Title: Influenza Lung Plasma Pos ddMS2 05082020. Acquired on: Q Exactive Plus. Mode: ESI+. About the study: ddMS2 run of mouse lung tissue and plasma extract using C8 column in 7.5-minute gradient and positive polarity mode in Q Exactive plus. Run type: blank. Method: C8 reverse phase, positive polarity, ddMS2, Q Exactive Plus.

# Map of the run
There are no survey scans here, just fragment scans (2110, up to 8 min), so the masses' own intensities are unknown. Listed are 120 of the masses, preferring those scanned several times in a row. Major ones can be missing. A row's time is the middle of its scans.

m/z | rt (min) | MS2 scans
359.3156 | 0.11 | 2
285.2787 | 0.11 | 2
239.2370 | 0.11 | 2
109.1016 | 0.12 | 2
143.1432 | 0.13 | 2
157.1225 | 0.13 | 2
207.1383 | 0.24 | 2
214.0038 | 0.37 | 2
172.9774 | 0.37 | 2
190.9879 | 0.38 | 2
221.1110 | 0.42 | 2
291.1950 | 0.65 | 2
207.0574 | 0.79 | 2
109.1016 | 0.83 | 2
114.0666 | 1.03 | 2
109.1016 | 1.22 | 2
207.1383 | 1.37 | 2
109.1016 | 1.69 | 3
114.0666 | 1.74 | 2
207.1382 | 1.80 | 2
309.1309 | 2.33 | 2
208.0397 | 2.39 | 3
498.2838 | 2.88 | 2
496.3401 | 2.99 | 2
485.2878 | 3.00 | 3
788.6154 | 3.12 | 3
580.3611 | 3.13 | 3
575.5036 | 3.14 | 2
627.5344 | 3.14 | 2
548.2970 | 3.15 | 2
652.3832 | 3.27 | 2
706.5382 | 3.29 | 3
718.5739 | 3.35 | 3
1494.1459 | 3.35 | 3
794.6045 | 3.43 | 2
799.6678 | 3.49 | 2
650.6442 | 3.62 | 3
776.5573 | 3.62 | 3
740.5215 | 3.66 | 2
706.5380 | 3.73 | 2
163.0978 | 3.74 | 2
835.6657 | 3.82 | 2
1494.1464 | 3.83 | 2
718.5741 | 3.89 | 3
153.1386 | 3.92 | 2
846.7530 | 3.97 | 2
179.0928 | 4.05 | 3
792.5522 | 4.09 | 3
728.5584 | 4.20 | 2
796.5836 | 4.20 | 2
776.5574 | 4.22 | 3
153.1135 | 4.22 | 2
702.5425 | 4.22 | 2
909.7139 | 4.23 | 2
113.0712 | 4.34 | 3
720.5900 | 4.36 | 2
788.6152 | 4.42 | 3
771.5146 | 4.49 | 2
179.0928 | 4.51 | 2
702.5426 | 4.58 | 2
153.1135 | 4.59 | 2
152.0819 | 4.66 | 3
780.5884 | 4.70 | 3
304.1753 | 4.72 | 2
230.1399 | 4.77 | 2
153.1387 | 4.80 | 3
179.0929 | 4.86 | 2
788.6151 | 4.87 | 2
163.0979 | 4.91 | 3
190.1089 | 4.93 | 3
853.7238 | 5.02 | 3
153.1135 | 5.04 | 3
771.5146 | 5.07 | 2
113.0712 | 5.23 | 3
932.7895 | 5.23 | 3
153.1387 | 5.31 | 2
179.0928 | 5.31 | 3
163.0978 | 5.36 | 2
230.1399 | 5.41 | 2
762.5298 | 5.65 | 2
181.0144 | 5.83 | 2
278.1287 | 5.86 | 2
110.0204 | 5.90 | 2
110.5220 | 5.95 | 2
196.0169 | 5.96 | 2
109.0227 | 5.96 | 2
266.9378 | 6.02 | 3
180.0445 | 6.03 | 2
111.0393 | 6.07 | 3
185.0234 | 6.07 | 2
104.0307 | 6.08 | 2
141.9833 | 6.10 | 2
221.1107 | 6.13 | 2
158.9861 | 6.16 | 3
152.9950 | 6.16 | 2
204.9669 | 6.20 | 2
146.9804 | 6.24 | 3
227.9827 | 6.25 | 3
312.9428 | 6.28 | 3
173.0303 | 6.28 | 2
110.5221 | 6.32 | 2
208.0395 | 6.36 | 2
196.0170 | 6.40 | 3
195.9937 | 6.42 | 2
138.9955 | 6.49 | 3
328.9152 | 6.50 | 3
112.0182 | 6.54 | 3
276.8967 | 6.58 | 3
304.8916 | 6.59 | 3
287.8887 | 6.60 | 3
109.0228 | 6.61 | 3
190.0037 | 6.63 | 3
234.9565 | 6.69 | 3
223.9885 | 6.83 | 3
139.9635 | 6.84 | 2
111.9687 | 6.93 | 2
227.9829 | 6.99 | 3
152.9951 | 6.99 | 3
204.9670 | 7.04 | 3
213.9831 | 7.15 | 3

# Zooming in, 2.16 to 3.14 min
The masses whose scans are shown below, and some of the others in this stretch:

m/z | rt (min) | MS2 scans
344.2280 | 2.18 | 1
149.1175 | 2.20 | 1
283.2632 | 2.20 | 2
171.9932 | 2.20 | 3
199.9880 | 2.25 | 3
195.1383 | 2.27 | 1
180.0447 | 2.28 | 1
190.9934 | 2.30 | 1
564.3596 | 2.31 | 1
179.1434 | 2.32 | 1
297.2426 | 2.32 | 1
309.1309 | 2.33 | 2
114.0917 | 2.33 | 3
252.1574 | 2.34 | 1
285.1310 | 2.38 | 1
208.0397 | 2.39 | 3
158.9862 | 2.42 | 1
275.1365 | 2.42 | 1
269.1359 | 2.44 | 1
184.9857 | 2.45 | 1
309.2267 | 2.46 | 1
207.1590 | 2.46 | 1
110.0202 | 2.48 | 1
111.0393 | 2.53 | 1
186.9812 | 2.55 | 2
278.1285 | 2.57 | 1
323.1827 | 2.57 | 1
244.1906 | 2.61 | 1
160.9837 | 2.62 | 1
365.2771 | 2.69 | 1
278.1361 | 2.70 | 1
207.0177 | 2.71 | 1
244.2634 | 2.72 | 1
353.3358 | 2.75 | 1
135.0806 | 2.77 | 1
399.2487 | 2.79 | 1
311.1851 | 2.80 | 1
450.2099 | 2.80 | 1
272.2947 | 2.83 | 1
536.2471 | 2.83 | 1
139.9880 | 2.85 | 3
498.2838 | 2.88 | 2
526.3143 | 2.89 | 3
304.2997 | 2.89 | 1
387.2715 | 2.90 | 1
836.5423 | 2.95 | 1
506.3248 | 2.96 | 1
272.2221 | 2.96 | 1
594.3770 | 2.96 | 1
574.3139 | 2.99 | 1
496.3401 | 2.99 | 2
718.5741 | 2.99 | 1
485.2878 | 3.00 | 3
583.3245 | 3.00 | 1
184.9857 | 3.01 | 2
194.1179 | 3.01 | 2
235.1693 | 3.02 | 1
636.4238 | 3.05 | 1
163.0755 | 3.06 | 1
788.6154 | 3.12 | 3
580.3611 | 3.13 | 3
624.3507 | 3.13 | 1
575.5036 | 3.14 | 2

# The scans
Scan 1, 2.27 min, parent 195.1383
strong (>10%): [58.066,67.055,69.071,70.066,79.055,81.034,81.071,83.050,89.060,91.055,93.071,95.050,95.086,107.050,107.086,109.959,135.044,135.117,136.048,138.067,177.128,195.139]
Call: Precursor loses H2O to 177.128, C2H4O2 to 135.117. Low-mass fragments fit 138.067 C6H8N3O+, 107.086 C8H11+, 107.050 C7H7O+, 95.086 C7H11+, 95.050 C6H7O+, 93.071 C7H9+, 91.055 C7H7+, 89.060 C4H9O2+, 83.050 C5H7O+, 81.071 C6H9+, 81.034 C5H5O+, 79.055 C6H7+, 69.071 C5H9+, 67.055 C5H7+, 58.066 C3H8N+. No confident formula. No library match.

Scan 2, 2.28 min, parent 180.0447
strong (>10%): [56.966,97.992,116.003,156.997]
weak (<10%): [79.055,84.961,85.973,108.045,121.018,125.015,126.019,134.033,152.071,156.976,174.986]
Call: Probably not a sample metabolite as such: calcium adduct ion, CaC6H10N3O+.

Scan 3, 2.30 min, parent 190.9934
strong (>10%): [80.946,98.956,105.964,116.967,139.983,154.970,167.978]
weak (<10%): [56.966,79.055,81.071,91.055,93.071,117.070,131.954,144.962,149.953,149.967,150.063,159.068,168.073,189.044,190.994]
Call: Reads as inorganic or metal-containing ion.

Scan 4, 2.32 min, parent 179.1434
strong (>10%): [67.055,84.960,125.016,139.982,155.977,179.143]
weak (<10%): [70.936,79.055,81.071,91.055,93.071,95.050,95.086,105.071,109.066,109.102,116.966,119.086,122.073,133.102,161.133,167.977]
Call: The ion is C12H19O+.

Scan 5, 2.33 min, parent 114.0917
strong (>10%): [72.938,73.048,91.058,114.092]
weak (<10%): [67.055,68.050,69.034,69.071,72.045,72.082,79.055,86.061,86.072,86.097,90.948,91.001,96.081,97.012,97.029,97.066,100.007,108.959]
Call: Ion C6H12NO+, likely [M+H]+ of C6H11NO; structure open.

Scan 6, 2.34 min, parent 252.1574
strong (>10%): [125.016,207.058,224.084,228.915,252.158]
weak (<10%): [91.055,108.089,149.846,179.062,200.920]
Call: The ion is C12H23NNaO3+. This ion alone may not settle the call.

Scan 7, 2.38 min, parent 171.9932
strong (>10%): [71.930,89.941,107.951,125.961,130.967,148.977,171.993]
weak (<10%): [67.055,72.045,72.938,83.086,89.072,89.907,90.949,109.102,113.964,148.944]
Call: Reads as inorganic or metal-containing ion.

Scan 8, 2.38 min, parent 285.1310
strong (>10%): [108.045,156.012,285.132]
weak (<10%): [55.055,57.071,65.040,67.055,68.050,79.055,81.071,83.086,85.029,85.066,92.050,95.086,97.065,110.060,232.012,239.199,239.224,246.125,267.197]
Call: Low-mass fragments fit 110.060 C6H8NO+, 108.045 C6H6NO+, 97.065 C6H9O+, 95.086 C7H11+, 85.066 C5H9O+, 85.029 C4H5O2+, 83.086 C6H11+, 81.071 C6H9+, 79.055 C6H7+, 68.050 C4H6N+, 67.055 C5H7+, 57.071 C4H9+. No confident formula. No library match.

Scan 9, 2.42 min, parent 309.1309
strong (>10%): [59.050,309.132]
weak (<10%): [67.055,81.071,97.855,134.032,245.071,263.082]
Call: Best ion formula, uncertain: C14H22NaO6+. This ion alone may not settle the call.
Peak formulas, by exact mass: 59.050 C3H7O+; 67.055 C5H7+; 81.071 C6H9+; 309.132 C14H22NaO6+ precursor

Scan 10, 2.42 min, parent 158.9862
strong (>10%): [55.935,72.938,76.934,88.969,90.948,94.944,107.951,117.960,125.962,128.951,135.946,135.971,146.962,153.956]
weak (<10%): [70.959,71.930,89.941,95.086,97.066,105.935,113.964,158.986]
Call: Reads as inorganic or metal-containing ion.

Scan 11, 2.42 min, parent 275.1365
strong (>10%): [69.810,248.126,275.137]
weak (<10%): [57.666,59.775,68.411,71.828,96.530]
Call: Best ion formula, uncertain: C13H20N2NaO3+. A better scan would help confirm this.

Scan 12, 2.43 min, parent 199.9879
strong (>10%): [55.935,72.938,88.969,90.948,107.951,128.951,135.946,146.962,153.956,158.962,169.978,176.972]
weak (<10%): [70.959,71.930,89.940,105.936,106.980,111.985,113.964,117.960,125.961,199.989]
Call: Reads as inorganic or metal-containing ion.

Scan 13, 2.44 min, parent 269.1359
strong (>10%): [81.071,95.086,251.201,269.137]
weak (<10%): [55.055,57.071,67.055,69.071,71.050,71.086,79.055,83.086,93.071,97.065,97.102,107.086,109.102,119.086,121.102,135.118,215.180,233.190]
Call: The ion is C12H22NaO5+. This ion alone may not settle the call.
Peak formulas, by exact mass: 55.055 C4H7+; 57.071 C4H9+; 67.055 C5H7+; 69.071 C5H9+; 71.050 C4H7O+ (loss of C8H15NaO4); 71.086 C5H11+ (loss of C7H11NaO5); 79.055 C6H7+; 81.071 C6H9+ (loss of C6H13NaO5); 83.086 C6H11+ (loss of C6H11NaO5); 93.071 C7H9+; 95.086 C7H11+ (loss of C5H11NaO5); 97.065 C6H9O+ (loss of C6H13NaO4); 97.102 C7H13+ (loss of C5H9NaO5); 107.086 C8H11+; 109.102 C8H13+ (loss of C4H9NaO5); 119.086 C9H11+; 121.102 C9H13+; 135.118 C10H15+; 269.137 C12H22NaO5+ precursor

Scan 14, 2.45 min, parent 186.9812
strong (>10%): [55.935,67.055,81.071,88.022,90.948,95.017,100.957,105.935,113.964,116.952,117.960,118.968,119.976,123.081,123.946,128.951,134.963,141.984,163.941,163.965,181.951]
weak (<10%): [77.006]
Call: Reads as inorganic or metal-containing ion.

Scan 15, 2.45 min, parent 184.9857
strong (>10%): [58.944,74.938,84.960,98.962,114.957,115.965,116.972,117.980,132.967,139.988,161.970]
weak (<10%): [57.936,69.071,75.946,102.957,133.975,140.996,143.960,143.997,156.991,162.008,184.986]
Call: Reads as inorganic or metal-containing ion.

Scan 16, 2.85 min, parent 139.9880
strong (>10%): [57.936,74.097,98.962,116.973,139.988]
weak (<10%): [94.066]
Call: Reads as inorganic or metal-containing ion. A better scan would help confirm this.

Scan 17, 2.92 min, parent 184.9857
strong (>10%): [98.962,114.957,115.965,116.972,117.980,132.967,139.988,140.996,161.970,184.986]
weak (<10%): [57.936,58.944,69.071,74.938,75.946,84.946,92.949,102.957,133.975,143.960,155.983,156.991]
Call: Reads as inorganic or metal-containing ion.

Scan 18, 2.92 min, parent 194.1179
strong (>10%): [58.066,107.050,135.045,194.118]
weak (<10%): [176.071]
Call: Ion C11H16NO2+, likely [M]+ of C11H16NO2; structure open.
Peak formulas, by exact mass: 58.066 C3H8N+ (loss of C8H8O2); 107.050 C7H7O+ (loss of C4H9NO); 135.045 C8H7O2+ (loss of C3H9N); 194.118 C11H16NO2+ precursor
Possible structures for C11H16NO2 [M]+ (probability): (4-carboxyphenyl)methyl-trimethylazanium, C[N+](C)(C)Cc1ccc(C(=O)O)cc1: 0.57; (3-carboxyphenyl)methyl-trimethylazanium, C[N+](C)(C)Cc1cccc(C(=O)O)c1: 0.06; none of these: 0.37

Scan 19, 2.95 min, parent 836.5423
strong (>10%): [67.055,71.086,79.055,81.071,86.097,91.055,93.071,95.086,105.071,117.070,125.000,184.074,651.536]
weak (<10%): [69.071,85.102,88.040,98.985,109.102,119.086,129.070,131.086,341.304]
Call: The ion is C46H79NO10P+.
Peak formulas, by exact mass: 67.055 C5H7+; 69.071 C5H9+; 71.086 C5H11+; 79.055 C6H7+; 81.071 C6H9+; 85.102 C6H13+; 86.097 C5H12N+; 88.040 C3H6NO2+; 91.055 C7H7+; 93.071 C7H9+; 95.086 C7H11+; 98.985 H4O4P+; 105.071 C8H9+; 109.102 C8H13+; 117.070 C9H9+; 119.086 C9H11+; 125.000 C2H6O4P+; 129.070 C10H9+; 131.086 C10H11+; 184.074 C5H15NO4P+

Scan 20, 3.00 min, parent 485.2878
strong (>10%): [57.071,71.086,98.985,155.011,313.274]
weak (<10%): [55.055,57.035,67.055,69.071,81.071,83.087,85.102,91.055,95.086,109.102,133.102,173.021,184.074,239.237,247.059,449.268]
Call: The ion is C22H46O9P+.

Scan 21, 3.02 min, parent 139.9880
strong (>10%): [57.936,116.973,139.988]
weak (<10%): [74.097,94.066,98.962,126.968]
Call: Reads as inorganic or metal-containing ion. A better scan would help confirm this.

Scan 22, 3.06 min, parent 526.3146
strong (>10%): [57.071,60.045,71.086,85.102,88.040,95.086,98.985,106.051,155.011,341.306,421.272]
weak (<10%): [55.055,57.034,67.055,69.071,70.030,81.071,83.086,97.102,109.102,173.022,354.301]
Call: The ion is C24H49NO9P+.
Peak formulas, by exact mass: 57.034 C3H5O+; 57.071 C4H9+; 60.045 C2H6NO+; 67.055 C5H7+; 69.071 C5H9+; 71.086 C5H11+; 81.071 C6H9+; 83.086 C6H11+; 85.102 C6H13+; 88.040 C3H6NO2+; 95.086 C7H11+; 97.102 C7H13+; 98.985 H4O4P+; 106.051 C3H8NO3+; 109.102 C8H13+; 155.011 C3H8O5P+; 173.022 C3H10O6P+; 354.301 C21H40NO3+ (loss of C3H9O6P)

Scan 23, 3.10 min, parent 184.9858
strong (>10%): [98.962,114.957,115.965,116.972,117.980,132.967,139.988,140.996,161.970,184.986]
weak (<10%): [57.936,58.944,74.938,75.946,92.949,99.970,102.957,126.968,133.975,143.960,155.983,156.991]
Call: Reads as inorganic or metal-containing ion.

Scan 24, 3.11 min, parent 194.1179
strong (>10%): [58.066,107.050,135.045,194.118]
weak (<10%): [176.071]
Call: Ion C11H16NO2+, likely [M]+ of C11H16NO2; structure open.
Peak formulas, by exact mass: 58.066 C3H8N+ (loss of C8H8O2); 107.050 C7H7O+ (loss of C4H9NO); 135.045 C8H7O2+ (loss of C3H9N); 194.118 C11H16NO2+ precursor
Possible structures for C11H16NO2 [M]+ (probability): (4-carboxyphenyl)methyl-trimethylazanium, C[N+](C)(C)Cc1ccc(C(=O)O)cc1: 0.57; (3-carboxyphenyl)methyl-trimethylazanium, C[N+](C)(C)Cc1cccc(C(=O)O)c1: 0.06; none of these: 0.37

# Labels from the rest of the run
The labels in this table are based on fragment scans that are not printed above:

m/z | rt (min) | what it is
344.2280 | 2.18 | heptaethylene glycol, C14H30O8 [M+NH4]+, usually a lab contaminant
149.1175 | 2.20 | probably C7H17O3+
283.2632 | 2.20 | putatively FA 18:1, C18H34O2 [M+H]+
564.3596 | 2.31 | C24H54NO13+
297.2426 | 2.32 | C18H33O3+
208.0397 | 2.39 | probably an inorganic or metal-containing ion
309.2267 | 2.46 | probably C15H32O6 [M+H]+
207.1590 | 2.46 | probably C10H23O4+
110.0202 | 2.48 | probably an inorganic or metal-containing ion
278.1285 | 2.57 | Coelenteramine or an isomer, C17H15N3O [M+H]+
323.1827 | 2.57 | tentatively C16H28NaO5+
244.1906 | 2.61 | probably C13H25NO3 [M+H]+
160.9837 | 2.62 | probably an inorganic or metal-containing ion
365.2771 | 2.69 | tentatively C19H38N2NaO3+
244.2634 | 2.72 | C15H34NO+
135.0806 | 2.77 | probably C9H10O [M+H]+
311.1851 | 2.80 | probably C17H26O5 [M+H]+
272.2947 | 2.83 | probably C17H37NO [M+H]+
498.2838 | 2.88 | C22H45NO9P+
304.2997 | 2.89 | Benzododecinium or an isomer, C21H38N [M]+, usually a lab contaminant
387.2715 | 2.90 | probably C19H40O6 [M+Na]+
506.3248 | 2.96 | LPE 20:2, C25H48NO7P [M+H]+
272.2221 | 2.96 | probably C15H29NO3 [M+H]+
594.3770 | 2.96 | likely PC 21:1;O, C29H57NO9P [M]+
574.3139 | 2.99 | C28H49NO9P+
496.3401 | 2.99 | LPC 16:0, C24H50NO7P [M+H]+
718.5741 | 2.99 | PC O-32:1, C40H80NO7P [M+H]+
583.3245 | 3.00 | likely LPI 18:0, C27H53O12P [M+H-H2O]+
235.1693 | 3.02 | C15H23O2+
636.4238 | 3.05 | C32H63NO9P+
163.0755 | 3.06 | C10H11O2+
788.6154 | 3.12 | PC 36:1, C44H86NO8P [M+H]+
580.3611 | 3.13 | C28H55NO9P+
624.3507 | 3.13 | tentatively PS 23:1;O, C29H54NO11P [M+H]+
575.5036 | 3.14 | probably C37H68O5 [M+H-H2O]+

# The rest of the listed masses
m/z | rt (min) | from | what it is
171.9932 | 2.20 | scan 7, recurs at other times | probably an inorganic or metal-containing ion (perhaps background, or a peak's tail)
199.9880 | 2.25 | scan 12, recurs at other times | probably an inorganic or metal-containing ion (perhaps background, or a peak's tail)
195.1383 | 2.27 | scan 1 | unknown
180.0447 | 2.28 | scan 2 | probably a calcium adduct ion
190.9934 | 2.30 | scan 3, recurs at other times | probably an inorganic or metal-containing ion (perhaps background, or a peak's tail)
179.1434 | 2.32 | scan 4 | probably C12H19O+
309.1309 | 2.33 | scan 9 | tentatively C14H22NaO6+
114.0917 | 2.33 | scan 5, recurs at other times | probably C6H11NO [M+H]+ (perhaps background, or a peak's tail)
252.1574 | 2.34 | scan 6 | probably C12H23NNaO3+
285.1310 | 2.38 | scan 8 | unknown
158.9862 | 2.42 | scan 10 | probably an inorganic or metal-containing ion
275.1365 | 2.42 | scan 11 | tentatively C13H20N2NaO3+
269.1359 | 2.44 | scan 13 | probably C12H22NaO5+
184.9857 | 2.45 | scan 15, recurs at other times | probably an inorganic or metal-containing ion (perhaps background, or a peak's tail)
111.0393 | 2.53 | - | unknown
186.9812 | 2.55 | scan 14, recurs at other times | probably an inorganic or metal-containing ion (perhaps background, or a peak's tail)
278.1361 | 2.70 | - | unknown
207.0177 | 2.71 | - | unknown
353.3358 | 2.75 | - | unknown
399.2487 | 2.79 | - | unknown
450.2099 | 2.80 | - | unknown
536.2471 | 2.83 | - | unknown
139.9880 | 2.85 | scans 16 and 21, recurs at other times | probably an inorganic or metal-containing ion (perhaps background, or a peak's tail)
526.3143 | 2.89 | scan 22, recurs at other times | C24H49NO9P+ (perhaps background, or a peak's tail)
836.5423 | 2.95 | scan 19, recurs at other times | C46H79NO10P+ (perhaps background, or a peak's tail)
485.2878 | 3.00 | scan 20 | probably C22H46O9P+
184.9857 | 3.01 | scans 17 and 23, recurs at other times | probably an inorganic or metal-containing ion (perhaps background, or a peak's tail)
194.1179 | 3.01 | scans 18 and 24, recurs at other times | probably C11H16NO2 [M]+ (perhaps background, or a peak's tail)